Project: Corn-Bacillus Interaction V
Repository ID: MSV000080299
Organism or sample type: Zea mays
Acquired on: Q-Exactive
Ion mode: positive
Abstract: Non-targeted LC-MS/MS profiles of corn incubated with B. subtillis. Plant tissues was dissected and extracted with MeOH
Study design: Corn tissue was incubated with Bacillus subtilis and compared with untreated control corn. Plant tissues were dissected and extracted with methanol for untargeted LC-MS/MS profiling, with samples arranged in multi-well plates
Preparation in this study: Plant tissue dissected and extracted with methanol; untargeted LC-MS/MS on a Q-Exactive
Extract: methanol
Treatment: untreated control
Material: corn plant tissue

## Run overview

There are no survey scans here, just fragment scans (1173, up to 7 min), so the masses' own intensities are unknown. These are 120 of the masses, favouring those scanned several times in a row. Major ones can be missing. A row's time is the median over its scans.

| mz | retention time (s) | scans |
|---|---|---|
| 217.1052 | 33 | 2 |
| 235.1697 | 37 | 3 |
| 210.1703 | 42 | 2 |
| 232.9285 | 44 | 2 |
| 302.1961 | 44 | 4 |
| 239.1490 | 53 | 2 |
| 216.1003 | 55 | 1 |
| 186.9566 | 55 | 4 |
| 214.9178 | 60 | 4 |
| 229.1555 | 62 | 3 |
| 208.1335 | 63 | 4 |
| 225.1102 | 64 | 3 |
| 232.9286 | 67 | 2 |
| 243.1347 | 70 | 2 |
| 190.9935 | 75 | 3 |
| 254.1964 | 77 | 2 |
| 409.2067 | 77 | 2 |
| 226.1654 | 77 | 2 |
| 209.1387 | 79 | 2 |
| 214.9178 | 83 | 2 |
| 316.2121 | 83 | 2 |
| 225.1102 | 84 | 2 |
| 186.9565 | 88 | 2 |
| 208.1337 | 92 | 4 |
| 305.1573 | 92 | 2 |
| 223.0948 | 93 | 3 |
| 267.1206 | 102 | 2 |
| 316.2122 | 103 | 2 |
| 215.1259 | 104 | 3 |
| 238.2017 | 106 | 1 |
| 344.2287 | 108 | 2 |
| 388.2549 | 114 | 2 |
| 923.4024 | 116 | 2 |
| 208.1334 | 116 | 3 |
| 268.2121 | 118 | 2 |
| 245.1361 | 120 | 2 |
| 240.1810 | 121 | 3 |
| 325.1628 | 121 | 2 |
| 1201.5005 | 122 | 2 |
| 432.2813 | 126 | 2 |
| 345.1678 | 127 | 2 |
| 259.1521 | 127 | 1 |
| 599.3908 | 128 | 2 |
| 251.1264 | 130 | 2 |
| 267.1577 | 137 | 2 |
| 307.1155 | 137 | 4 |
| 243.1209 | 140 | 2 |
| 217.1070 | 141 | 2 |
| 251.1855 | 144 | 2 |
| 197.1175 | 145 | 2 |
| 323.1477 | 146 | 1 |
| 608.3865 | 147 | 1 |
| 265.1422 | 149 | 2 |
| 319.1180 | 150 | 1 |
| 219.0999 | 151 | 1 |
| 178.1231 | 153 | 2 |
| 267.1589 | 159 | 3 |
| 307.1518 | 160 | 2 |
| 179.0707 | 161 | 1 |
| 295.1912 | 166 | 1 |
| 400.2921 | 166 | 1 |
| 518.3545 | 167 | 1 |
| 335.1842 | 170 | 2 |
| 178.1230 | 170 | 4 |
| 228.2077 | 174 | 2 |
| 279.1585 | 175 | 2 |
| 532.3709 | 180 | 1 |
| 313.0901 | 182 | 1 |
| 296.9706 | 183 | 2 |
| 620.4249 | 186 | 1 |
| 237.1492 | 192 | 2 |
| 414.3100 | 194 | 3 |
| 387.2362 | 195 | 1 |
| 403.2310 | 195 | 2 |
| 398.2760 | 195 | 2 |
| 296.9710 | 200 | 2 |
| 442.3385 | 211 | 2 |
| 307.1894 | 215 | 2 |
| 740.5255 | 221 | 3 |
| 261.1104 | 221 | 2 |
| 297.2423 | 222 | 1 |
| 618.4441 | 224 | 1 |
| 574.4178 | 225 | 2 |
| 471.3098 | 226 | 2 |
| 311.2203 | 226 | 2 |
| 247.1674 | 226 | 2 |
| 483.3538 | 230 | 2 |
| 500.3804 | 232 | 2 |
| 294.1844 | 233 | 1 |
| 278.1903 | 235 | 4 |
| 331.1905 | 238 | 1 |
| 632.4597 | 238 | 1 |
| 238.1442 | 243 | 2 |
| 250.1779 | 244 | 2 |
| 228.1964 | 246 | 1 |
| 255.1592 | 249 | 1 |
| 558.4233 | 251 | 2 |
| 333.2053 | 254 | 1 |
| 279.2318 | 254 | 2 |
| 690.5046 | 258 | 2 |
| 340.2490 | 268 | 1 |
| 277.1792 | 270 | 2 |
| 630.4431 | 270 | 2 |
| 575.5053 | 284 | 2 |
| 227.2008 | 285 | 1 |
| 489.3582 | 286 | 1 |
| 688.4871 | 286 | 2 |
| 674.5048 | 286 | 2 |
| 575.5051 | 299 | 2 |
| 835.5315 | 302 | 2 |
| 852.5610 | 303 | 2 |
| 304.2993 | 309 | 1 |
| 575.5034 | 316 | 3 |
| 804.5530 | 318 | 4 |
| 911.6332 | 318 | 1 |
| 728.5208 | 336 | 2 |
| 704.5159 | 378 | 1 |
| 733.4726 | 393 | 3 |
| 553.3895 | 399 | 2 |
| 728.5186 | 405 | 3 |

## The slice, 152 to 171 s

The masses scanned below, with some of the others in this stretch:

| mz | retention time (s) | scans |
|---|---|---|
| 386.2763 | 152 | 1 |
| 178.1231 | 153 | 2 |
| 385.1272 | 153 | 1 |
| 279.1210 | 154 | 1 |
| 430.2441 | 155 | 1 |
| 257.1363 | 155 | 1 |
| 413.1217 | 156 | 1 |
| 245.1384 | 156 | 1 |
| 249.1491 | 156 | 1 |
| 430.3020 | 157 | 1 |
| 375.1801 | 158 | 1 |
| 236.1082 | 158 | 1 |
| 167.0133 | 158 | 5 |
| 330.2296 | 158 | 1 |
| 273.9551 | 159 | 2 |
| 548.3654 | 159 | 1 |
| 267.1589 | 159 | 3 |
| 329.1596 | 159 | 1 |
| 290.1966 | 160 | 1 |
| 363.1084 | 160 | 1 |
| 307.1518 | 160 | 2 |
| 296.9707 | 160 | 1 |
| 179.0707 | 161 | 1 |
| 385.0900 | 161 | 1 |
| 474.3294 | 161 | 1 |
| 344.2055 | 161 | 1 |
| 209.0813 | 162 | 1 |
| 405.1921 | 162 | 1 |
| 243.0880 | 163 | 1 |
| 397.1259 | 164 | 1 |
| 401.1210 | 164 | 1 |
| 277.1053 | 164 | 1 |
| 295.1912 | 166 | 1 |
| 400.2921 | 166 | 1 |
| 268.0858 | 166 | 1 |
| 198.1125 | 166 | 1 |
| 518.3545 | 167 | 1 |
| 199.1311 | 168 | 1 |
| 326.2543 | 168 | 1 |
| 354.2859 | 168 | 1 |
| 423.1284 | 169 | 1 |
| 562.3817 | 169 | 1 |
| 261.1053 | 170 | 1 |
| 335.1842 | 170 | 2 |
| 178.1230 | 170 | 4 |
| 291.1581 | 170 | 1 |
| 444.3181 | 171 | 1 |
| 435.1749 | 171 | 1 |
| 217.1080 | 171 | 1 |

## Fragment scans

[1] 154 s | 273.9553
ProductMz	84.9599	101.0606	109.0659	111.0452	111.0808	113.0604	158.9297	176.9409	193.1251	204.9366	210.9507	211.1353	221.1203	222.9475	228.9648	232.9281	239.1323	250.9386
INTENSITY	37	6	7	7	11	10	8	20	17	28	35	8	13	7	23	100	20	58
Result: Reads as inorganic or metal-containing ion. (p = 0.80)

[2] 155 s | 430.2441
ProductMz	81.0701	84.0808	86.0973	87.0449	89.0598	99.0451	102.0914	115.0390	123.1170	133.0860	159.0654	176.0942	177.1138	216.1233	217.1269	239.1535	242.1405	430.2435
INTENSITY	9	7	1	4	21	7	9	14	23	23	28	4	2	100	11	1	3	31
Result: [M+H]+ of C21H35NO8, probably COC(=O)CCC(=O)OCCN1C(C)(C)CC(OC(=O)CCC(=O)OC)CC1(C)C. (p = 0.76). Likely class: Carboxylic acids and derivatives.
Fragment ions: 81.0701 C6H9+; 84.0808 C5H10N+ tetrahydropyridinium (piperidine type); 89.0598 C4H9O2+ from *CCC(=O)OC; 99.0451 C5H7O2+; 102.0914 C5H12NO+; 115.0390 C5H7O3+ from *C(=O)CCC(=O)OC; 123.1170 C9H15+; 133.0860 C6H13O3+; 159.0654 C7H11O4+ from *CCOC(=O)CCC(=O)OC; 216.1233 C10H18NO4+; 430.2435 precursor
Possible structures for C21H35NO8 [M+H]+ (probability): COC(=O)CCC(=O)OCCN1C(C)(C)CC(OC(=O)CCC(=O)OC)CC1(C)C 0.76; not listed 0.24

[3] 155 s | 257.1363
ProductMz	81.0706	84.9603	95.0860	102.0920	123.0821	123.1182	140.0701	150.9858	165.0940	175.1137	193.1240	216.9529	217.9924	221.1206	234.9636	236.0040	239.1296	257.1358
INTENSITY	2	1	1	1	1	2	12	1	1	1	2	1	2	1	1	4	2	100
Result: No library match. No confident formula. Low-mass fragments fit 102.0920 C5H12NO+, 95.0860 C7H11+, 81.0706 C6H9+.

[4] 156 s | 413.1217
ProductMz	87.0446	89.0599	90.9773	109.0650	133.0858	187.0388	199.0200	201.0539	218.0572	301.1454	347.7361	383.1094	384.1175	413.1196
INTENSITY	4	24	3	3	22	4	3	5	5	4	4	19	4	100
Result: Likely formula C20H22O8 ([M+Na]+, ion C20H22NaO8+). (p = 0.80).
Fragment ions: 87.0446 C4H7O2+; 89.0599 C4H9O2+; 109.0650 C7H9O+; 133.0858 C6H13O3+; 187.0388 C11H7O3+; 201.0539 C12H9O3+; 218.0572 C12H10O4+•; 301.1454 C18H21O4+; 383.1094 C19H20NaO7+ loss of CH2O; 384.1175 C19H21NaO7+•; 413.1196 precursor

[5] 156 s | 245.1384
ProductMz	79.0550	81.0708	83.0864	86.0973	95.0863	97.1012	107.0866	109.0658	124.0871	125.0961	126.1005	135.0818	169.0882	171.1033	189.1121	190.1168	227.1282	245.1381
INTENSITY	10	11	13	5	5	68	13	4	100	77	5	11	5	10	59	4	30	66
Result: Ion formula probably C12H21O5+. (p = 0.51).
Fragment ions: 79.0550 C6H7+; 81.0708 C6H9+; 83.0864 C6H11+; 95.0863 C7H11+; 97.1012 C7H13+; 107.0866 C8H11+; 109.0658 C7H9O+; 125.0961 C8H13O+; 189.1121 C9H17O4+ loss of C3H4O; 227.1282 C12H19O4+ loss of H2O; 245.1381 precursor

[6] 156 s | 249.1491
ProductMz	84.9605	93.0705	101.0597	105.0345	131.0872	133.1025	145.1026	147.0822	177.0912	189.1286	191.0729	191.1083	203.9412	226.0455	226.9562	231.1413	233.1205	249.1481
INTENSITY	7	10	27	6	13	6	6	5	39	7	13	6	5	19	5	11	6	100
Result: Composition C15H21O3+; not identified further. This scan alone may not settle the call.

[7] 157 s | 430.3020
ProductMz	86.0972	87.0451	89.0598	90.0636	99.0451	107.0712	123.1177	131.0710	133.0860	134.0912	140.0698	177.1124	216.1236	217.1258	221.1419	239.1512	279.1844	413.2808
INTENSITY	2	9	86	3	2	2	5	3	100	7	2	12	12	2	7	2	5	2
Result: Ion formula probably C19H44NO9+. (p = 0.54).
Fragment ions: 87.0451 C4H7O2+; 89.0598 C4H9O2+; 123.1177 C9H15+; 133.0860 C6H13O3+; 177.1124 C8H17O4+; 216.1236 C10H18NO4+

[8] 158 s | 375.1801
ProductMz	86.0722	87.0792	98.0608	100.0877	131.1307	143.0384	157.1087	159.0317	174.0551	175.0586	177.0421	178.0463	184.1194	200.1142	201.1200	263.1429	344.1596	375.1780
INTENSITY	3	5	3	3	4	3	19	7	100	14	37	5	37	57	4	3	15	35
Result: Ion formula probably C17H23N6O4+. (p = 0.51).
Fragment ions: 157.1087 C6H13N4O+; 174.0551 C10H8NO2+; 177.0421 C9H7NO3+•; 184.1194 C7H14N5O+; 200.1142 C7H14N5O2+; 344.1596 C16H20N6O3+•; 375.1780 precursor

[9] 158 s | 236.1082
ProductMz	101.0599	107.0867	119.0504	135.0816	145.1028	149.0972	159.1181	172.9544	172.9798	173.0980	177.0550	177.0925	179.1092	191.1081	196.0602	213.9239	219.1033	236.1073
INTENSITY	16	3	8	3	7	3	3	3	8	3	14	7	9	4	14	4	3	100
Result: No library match. No confident formula.

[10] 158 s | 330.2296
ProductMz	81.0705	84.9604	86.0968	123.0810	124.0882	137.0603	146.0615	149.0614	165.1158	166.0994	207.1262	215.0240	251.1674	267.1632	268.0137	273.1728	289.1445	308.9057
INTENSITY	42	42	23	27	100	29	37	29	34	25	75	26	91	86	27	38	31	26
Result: Ion formula probably C17H32NO5+. This scan alone may not settle the call. Much of the strong signal is not assigned to this ion.

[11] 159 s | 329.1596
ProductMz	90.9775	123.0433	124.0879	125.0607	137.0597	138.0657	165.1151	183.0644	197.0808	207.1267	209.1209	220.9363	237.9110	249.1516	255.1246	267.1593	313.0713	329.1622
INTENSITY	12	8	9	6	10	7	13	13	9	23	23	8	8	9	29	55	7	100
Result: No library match. No confident formula. Low-mass fragments fit 138.0657 C6H8N3O+, 125.0607 C7H9O2+.

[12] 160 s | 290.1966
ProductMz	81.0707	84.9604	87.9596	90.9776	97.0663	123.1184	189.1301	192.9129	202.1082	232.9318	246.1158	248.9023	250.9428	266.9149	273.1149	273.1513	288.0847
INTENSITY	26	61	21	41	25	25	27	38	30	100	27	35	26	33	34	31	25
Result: Ion formula probably C14H28NO5+. This scan alone may not settle the call. Much of the strong signal is not assigned to this ion.

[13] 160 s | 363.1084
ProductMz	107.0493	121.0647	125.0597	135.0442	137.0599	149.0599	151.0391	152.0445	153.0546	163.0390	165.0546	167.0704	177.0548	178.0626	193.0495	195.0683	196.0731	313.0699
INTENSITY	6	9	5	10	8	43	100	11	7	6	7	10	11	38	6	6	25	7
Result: Likely formula C18H18O8 ([M+H]+, ion C18H19O8+). (p = 0.88).
Fragment ions: 107.0493 C7H7O+; 121.0647 C8H9O+; 125.0597 C7H9O2+; 135.0442 C8H7O2+; 137.0599 C8H9O2+; 149.0599 C9H9O2+; 151.0391 C8H7O3+; 153.0546 C8H9O3+; 163.0390 C9H7O3+; 165.0546 C9H9O3+; 167.0704 C9H11O3+; 177.0548 C10H9O3+; 178.0626 C10H10O3+•; 193.0495 C10H9O4+; 196.0731 C10H12O4+•; 313.0699 C17H13O6+
Possible structures for C18H18O8 [M+H]+ (probability): COc1cc(C(=O)C(CO)Oc2ccc(C(=O)O)cc2OC)ccc1O (in silico) 0.18; not listed 0.82

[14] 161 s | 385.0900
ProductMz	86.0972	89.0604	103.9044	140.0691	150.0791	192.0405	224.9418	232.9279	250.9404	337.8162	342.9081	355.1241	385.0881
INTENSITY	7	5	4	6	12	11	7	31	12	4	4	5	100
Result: Elutes with scan 13, and the two masses fit one molecule, C18H18O8, as [M+H]+ there and [M+Na]+ here. From this scan alone: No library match. No confident formula. Low-mass fragments fit 89.0604 C4H9O2+, 86.0972 C5H12N+. Commonly read as 89.0604 (polyethylene glycol unit), 86.0972 (leucine or isoleucine immonium), though other structures fit.

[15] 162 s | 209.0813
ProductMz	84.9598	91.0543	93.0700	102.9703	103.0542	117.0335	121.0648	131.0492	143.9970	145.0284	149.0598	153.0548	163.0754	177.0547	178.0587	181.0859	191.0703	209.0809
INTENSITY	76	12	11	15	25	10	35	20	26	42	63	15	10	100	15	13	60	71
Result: Likely Sinapaldehyde, COc1cc(C=CC=O)cc(OC)c1O or a close isomer (C11H12O4, [M+H]+). (p = 0.84).
Fragment ions: 91.0543 C7H7+; 93.0700 C7H9+; 103.0542 C8H7+; 117.0335 C8H5O+ loss of C3H8O3; 121.0648 C8H9O+ loss of C3H4O3; 131.0492 C9H7O+ loss of C2H6O3; 145.0284 C9H5O2+; 149.0598 C9H9O2+ loss of C2H4O2; 153.0548 C8H9O3+ loss of C3H4O; 163.0754 C10H11O2+ loss of CH2O2; 177.0547 C10H9O3+ loss of CH4O; 181.0859 C10H13O3+ loss of CO; 191.0703 C11H11O3+ loss of H2O; 209.0809 precursor
Possible structures for C11H12O4 [M+H]+ (probability): Sinapaldehyde, COc1cc(C=CC=O)cc(OC)c1O 0.49; COc1cc(C2(C=O)CC2)cc(O)c1O 0.08; not listed 0.43

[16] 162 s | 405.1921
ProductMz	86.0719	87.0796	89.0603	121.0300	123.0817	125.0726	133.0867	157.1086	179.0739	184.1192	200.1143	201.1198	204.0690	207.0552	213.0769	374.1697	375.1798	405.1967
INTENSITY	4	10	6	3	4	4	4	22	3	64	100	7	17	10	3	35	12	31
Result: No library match. No confident formula. Precursor loses CH2O to 375.1798. Low-mass fragments fit 89.0603 C4H9O2+.

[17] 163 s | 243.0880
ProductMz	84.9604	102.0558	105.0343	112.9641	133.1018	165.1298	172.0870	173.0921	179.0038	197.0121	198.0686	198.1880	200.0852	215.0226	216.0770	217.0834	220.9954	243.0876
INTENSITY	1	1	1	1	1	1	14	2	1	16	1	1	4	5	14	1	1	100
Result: Ion formula probably C12H11N4O2+. This scan alone may not settle the call. (p = 0.88).
Fragment ions: 105.0343 C7H5O+; 172.0870 C10H10N3+ loss of C2HNO2; 216.0770 C11H10N3O2+ loss of HCN; 243.0876 precursor

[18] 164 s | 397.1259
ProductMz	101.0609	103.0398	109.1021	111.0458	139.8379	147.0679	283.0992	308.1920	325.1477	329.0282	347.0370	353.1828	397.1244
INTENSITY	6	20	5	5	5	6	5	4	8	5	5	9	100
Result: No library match. No confident formula. Low-mass fragments fit 109.1021 C8H13+, 103.0398 C4H7O3+, 101.0609 C5H9O2+.

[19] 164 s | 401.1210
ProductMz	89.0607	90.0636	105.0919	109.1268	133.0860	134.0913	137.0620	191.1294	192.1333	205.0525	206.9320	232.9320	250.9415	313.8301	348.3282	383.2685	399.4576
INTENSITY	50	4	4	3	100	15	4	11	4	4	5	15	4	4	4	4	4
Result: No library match. No confident formula. Low-mass fragments fit 89.0607 C4H9O2+. Commonly read as 89.0607 (polyethylene glycol unit), though other structures fit.

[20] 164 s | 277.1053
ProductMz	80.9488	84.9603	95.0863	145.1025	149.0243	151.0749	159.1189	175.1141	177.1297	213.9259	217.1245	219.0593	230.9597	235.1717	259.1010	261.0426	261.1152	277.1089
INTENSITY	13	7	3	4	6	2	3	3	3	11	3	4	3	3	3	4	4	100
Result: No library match. No confident formula. Low-mass fragments fit 95.0863 C7H11+.

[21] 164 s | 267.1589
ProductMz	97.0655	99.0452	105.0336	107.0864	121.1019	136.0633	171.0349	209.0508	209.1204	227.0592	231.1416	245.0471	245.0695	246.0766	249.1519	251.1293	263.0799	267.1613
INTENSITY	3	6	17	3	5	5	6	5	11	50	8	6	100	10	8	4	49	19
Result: Composition C15H23O4+; not identified further. This scan alone may not settle the call. Much of the strong signal is not assigned to this ion.

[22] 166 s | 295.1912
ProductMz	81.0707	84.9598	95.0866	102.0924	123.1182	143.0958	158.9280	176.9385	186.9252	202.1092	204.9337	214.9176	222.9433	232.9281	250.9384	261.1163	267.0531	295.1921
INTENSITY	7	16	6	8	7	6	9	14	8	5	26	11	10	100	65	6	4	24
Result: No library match. No confident formula. Low-mass fragments fit 102.0924 C5H12NO+, 95.0866 C7H11+, 81.0707 C6H9+.

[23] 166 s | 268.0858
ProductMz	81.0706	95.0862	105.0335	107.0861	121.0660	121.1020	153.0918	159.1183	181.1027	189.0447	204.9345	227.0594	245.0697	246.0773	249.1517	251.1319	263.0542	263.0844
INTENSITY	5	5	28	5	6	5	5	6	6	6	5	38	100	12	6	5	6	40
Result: Reads as metal adduct ion. (p = 0.55)

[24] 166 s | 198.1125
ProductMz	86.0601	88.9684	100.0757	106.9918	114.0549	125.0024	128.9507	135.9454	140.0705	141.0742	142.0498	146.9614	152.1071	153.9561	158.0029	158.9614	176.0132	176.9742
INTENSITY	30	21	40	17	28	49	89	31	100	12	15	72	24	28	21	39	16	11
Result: Ion formula probably C10H16NO3+. The call may need more than this one scan. Much of the strong signal is not assigned to this ion.

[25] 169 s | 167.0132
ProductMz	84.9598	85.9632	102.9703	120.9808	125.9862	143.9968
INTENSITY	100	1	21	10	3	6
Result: Reads as inorganic or metal-containing ion. (p = 0.80)

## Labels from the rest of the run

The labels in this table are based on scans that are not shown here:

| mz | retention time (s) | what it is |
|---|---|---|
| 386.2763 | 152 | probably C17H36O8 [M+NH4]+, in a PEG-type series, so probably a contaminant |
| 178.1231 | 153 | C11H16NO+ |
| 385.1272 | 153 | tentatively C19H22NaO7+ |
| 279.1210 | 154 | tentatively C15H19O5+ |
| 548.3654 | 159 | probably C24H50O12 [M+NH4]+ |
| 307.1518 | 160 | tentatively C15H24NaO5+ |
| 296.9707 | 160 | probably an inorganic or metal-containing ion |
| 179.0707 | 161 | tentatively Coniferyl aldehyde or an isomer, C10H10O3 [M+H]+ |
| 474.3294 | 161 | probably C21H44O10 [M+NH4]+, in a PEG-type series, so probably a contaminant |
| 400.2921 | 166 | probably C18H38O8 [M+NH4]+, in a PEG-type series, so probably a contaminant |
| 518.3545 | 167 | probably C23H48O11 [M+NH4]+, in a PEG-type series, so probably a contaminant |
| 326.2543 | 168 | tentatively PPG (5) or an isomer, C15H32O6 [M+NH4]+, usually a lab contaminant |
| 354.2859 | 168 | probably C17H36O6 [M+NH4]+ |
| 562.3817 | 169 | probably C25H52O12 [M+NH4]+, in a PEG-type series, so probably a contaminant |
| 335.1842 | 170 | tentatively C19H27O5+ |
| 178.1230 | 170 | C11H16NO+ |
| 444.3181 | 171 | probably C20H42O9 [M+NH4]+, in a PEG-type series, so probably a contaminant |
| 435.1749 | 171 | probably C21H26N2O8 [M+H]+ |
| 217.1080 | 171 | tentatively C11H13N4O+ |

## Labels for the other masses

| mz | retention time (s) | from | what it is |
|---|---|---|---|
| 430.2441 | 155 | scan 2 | likely COC(=O)CCC(=O)OCCN1C(C)(C)CC(OC(=O)CCC(=O)OC)CC1(C)C, C21H35NO8 [M+H]+, usually a lab contaminant |
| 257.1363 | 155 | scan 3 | unassigned |
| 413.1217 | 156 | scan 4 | probably C20H22O8 [M+Na]+ |
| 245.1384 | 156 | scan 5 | tentatively C12H21O5+ |
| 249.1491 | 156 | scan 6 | probably C15H21O3+ |
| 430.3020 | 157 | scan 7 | tentatively C19H44NO9+, in a PEG-type series, so probably a contaminant |
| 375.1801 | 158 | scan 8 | tentatively C17H23N6O4+ |
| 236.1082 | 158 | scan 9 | unassigned |
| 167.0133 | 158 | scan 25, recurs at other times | probably an inorganic or metal-containing ion (perhaps background, or a peak's tail) |
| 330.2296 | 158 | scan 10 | tentatively C17H32NO5+ (the spectrum may be mixed) |
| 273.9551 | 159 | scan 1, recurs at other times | probably an inorganic or metal-containing ion (perhaps background, or a peak's tail) |
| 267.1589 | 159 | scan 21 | probably C15H23O4+ (the spectrum may be mixed) |
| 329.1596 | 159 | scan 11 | unassigned |
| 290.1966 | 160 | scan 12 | tentatively C14H28NO5+ (the spectrum may be mixed) |
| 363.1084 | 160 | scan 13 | probably C18H18O8 [M+H]+ |
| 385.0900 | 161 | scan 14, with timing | probably [M+Na]+ of the molecule that gives 363.1084 (C18H18O8) |
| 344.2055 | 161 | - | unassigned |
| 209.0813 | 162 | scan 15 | likely Sinapaldehyde or an isomer, C11H12O4 [M+H]+ |
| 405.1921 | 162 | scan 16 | unassigned |
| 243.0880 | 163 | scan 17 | tentatively C12H11N4O2+ |
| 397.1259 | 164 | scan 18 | unassigned |
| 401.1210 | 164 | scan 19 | unassigned |
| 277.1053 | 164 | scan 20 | unassigned |
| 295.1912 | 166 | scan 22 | unassigned |
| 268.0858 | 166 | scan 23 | probably a metal adduct ion |
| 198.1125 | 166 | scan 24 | tentatively C10H16NO3+ (the spectrum may be mixed) |
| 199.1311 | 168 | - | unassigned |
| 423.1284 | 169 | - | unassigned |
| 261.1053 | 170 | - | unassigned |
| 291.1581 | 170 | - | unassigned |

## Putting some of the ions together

- At 160 s, 2 masses probably come from one molecule, C18H18O8: 363.1084 [M+H]+ and 385.0900 [M+Na]+.